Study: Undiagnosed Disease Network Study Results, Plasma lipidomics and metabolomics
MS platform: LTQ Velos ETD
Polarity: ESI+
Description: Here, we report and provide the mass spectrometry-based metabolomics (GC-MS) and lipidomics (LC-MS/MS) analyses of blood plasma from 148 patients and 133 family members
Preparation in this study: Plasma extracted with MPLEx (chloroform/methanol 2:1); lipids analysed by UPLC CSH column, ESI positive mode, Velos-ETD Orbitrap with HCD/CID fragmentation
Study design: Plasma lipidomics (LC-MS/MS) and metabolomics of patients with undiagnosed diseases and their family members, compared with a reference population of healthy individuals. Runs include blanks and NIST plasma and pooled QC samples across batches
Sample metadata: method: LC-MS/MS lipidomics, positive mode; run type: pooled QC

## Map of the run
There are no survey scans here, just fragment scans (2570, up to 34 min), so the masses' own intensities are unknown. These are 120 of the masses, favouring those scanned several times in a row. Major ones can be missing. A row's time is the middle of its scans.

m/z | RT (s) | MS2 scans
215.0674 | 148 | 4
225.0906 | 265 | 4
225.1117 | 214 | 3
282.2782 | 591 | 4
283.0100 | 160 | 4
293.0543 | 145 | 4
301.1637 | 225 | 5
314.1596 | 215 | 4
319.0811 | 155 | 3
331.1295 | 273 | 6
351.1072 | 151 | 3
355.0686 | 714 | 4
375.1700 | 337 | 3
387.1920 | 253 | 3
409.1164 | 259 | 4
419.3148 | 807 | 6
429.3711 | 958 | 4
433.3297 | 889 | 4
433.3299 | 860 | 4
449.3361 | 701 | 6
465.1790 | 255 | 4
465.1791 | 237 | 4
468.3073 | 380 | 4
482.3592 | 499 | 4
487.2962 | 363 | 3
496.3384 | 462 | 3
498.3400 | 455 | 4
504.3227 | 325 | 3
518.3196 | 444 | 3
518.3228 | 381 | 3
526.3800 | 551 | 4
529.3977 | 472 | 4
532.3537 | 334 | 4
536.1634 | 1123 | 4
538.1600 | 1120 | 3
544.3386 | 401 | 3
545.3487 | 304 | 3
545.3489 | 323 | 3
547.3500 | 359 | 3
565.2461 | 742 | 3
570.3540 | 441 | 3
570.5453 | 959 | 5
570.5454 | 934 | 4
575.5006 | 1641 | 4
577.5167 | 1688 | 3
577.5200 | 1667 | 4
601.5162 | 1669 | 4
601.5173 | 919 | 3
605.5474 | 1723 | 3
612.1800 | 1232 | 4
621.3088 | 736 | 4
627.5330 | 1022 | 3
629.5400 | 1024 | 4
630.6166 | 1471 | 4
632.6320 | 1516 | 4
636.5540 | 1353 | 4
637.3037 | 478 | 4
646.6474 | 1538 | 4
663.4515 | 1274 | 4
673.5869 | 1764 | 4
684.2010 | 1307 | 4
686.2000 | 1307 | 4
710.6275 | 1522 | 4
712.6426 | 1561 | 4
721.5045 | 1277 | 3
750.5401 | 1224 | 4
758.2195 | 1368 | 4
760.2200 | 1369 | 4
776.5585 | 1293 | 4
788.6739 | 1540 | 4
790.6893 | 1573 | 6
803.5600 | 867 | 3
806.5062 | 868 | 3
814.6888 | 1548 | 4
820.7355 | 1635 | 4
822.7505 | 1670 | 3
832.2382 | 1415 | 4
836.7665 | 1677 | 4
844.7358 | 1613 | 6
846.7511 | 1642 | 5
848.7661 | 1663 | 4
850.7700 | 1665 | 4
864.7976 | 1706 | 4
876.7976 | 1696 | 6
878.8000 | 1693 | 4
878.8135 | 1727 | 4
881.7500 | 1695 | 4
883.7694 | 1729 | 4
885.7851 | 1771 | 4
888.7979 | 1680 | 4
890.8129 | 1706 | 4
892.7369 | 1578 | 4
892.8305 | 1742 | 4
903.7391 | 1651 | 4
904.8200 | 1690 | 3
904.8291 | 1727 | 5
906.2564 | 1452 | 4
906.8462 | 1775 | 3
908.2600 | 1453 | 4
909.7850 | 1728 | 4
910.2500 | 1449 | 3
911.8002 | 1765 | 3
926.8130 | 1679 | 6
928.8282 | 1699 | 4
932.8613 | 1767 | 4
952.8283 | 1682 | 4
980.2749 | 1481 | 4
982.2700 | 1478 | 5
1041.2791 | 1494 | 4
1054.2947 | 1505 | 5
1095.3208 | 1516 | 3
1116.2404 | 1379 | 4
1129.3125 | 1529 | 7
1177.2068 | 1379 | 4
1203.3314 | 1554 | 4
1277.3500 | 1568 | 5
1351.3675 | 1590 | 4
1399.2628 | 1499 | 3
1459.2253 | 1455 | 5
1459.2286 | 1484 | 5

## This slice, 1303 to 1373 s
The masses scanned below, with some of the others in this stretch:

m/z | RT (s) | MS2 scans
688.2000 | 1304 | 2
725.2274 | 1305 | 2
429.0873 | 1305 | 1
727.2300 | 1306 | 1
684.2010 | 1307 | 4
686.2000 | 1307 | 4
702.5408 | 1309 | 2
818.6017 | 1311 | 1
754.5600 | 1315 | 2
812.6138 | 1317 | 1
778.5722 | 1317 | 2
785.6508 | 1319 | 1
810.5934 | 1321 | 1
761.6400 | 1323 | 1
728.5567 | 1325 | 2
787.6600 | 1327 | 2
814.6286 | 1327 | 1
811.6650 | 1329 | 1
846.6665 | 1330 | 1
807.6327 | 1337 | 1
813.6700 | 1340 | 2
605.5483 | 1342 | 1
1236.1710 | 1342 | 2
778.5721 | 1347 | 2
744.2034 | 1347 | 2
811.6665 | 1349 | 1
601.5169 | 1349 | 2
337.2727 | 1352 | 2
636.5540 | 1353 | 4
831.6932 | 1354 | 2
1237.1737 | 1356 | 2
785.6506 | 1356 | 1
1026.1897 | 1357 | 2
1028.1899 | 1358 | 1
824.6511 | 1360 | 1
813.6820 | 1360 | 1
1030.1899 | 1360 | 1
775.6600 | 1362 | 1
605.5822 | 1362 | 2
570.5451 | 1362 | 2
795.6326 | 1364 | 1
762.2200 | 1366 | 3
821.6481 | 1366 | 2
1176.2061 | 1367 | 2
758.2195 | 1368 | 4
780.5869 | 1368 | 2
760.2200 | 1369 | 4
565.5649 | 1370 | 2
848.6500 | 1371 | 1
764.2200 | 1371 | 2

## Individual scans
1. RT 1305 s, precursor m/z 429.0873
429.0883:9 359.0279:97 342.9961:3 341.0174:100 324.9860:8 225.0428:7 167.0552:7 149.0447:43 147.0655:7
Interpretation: Likely siloxane background ion. (p = 0.95)

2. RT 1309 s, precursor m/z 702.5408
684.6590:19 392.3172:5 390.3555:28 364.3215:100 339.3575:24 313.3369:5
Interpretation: Ion formula C39H77NO7P+; adduct and structure open. (p = 0.97). Likely class: Glycerophospholipids. A better scan would help confirm this.
Peak assignments:
- m/z 390.3555 C22H48NO4+
- m/z 364.3215 C23H42NO2+

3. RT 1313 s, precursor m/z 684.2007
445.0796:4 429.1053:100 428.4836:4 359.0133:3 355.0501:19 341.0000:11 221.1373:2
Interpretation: Likely siloxane background ion. A better scan would help confirm this. (p = 0.93)

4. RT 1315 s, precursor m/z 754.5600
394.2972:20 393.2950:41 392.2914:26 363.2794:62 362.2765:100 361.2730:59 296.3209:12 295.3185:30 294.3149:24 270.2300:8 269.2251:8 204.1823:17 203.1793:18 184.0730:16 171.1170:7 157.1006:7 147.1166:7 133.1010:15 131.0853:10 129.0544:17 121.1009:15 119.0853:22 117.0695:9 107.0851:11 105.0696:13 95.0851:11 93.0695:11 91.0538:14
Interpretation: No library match. No confident formula. Small ions: 171.1170 C13H15+, 157.1006 C12H13+, 147.1166 C11H15+, 133.1010 C10H13+, 131.0853 C10H11+, 129.0544 C6H9O3+, 121.1009 C9H13+, 119.0853 C9H11+, 117.0695 C9H9+, 107.0851 C8H11+, 105.0696 C8H9+, 95.0851 C7H11+, 93.0695 C7H9+, 91.0538 C7H7+.

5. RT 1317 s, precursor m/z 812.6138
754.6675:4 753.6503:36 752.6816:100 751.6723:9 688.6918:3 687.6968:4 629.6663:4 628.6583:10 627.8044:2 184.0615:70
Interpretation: Ion formula C46H87NO8P+; adduct and structure open. A better scan would help confirm this.

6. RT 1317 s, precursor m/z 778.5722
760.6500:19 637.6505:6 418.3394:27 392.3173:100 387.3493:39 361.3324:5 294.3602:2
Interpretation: Tentative composition C45H81NO7P+. A better scan would help confirm this.

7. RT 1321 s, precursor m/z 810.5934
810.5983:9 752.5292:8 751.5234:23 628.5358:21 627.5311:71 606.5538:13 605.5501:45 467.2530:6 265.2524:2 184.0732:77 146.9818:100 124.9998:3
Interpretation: Ion formula C44H86NNaO8P+; adduct and structure open. A better scan would help confirm this. (p = 0.90).
Peak assignments:
- m/z 810.5983 C44H86NNaO8P+ (precursor)
- m/z 751.5234 C41H77NaO8P+
- m/z 605.5501 C39H73O4+
- m/z 467.2530 C23H41NaO6P+
- m/z 146.9818 C2H5NaO4P+

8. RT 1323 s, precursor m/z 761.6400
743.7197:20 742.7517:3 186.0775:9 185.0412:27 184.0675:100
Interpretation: Tentative composition C43H88N2O6P+. What was isolated is the M+2 isotope of that ion.

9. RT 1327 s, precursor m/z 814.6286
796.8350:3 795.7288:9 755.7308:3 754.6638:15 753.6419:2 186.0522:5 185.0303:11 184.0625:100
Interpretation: Tentative composition C46H89NO8P+. Some main peaks are unassigned, so the spectrum may be mixed.

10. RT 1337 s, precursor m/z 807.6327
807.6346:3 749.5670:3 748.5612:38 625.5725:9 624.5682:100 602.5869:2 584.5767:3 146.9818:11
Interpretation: Tentatively the lipid SM 40:2;O2 (C45H89N2O6P, [M+Na]+). (p = 0.51).
Peak assignments:
- m/z 807.6346 C45H89N2NaO6P+ (precursor)
- m/z 748.5612 C42H80NNaO6P+
- m/z 146.9818 C2H5NaO4P+

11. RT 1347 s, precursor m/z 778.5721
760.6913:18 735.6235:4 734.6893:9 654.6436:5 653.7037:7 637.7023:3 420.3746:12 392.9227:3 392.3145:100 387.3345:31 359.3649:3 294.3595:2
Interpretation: Ion formula C45H81NO7P+; adduct and structure open. (p = 0.98). Likely class: Glycerophospholipids. A better scan would help confirm this.
Peak assignments:
- m/z 392.3145 C24H42NO3+

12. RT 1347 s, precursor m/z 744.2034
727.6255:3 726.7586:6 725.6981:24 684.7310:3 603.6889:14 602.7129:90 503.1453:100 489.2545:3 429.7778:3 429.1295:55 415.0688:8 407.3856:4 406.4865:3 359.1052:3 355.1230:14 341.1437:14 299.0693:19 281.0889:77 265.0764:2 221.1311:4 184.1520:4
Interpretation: Likely siloxane background ion. A better scan would help confirm this. (p = 0.93)

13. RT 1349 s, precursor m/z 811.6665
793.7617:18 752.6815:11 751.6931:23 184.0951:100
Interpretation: Tentative composition C47H92N2O6P+. A better scan would help confirm this.

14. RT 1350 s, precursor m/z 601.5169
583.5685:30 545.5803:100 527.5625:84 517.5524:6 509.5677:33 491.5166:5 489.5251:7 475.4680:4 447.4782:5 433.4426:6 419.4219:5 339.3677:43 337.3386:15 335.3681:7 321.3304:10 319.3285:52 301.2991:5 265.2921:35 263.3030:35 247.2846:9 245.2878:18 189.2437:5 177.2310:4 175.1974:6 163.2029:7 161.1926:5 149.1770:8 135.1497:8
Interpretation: Tentative composition C39H69O4+. A better scan would help confirm this.

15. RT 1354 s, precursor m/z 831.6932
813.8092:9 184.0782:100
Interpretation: Tentative composition C47H96N2O7P+.

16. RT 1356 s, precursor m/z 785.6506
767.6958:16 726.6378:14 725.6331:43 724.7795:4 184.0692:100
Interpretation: Ion formula C45H90N2O6P+; adduct and structure open.

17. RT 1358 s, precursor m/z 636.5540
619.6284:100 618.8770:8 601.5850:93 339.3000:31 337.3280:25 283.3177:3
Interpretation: Likely inorganic or metal-containing ion. (p = 0.80)

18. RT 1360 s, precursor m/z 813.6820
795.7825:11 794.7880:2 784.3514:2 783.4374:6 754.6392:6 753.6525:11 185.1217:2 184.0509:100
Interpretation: Ion C47H94N2O6P+, likely [M+H]+ of C47H93N2O6P; structure open. A better scan would help confirm this. (p = 0.81).
Peak assignments:
- m/z 753.6525 C46H90O5P+

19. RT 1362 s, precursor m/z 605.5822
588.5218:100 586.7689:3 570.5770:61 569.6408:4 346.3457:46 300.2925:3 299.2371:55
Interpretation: Likely inorganic or metal-containing ion. A better scan would help confirm this. (p = 0.78)

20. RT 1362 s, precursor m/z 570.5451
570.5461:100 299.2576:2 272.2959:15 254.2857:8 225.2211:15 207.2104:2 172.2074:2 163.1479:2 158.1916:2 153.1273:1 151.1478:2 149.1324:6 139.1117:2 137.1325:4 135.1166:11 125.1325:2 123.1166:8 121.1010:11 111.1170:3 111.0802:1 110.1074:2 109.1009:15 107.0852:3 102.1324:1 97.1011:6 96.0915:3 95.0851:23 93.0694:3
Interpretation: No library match. No confident formula. Small ions: 163.1479 C12H19+, 153.1273 C10H17O+, 151.1478 C11H19+, 149.1324 C11H17+, 139.1117 C9H15O+, 137.1325 C10H17+, 135.1166 C10H15+, 125.1325 C9H17+, 123.1166 C9H15+, 121.1010 C9H13+, 111.1170 C8H15+, 111.0802 C7H11O+, 109.1009 C8H13+, 107.0852 C8H11+, 97.1011 C7H13+, 95.0851 C7H11+, 93.0694 C7H9+.

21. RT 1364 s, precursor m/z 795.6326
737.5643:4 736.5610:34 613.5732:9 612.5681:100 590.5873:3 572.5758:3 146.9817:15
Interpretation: Ion C44H89N2NaO6P+, likely [M+Na]+ of C44H89N2O6P; structure open. (p = 0.78). Likely class: Sphingolipids.
Peak assignments:
- m/z 736.5610 C41H80NNaO6P+
- m/z 146.9817 C2H5NaO4P+

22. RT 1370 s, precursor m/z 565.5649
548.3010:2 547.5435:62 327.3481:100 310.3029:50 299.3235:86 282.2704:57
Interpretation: Tentative composition C36H73N2O2+. Some main peaks are unassigned, so the spectrum may be mixed.

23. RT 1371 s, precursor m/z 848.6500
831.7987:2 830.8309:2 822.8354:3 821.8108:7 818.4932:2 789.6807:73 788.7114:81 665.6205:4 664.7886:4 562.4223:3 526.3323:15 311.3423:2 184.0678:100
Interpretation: Tentative composition C50H91NO7P+. A better scan would help confirm this. Some main peaks are unassigned, so the spectrum may be mixed.

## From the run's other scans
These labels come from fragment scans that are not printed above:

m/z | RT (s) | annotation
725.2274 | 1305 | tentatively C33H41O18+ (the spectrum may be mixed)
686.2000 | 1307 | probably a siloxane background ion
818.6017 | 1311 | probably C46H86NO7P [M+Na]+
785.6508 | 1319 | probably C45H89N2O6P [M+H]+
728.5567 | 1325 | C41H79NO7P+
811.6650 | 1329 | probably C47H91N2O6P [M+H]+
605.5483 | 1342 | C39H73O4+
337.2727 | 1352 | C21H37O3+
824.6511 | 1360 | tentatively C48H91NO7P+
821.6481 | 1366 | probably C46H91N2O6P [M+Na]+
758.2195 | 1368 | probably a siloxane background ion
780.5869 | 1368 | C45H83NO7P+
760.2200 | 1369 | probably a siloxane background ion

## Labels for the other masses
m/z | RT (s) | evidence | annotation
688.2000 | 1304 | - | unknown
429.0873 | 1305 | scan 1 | probably a siloxane background ion
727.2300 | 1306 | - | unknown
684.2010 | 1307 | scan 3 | probably a siloxane background ion
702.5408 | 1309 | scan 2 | probably C39H77NO7P+
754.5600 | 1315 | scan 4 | unknown
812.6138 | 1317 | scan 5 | probably C46H87NO8P+
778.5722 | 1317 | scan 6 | tentatively C45H81NO7P+
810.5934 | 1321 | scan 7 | probably C44H86NNaO8P+
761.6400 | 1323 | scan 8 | perhaps an isotope peak of C43H88N2O6P+
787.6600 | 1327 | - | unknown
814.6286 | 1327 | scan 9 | tentatively C46H89NO8P+ (the spectrum may be mixed)
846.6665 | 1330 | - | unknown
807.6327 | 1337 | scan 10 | tentatively SM 40:2;O2, C45H89N2O6P [M+Na]+
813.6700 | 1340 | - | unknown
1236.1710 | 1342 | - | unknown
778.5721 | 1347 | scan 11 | probably C45H81NO7P+
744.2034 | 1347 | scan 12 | probably a siloxane background ion
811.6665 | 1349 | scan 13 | tentatively C47H92N2O6P+
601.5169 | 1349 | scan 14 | tentatively C39H69O4+
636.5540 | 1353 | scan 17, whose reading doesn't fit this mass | unknown
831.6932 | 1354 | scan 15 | tentatively C47H96N2O7P+
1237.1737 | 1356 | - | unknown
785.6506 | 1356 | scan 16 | probably C45H90N2O6P+
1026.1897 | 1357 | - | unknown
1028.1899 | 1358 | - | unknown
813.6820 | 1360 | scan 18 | probably C47H93N2O6P [M+H]+
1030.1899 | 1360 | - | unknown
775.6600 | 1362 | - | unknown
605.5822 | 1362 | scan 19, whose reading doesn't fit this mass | unknown
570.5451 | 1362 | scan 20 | unknown
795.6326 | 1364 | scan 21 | probably C44H89N2O6P [M+Na]+
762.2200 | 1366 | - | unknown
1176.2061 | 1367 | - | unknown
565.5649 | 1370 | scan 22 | tentatively C36H73N2O2+ (the spectrum may be mixed)
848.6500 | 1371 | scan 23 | tentatively C50H91NO7P+ (the spectrum may be mixed)
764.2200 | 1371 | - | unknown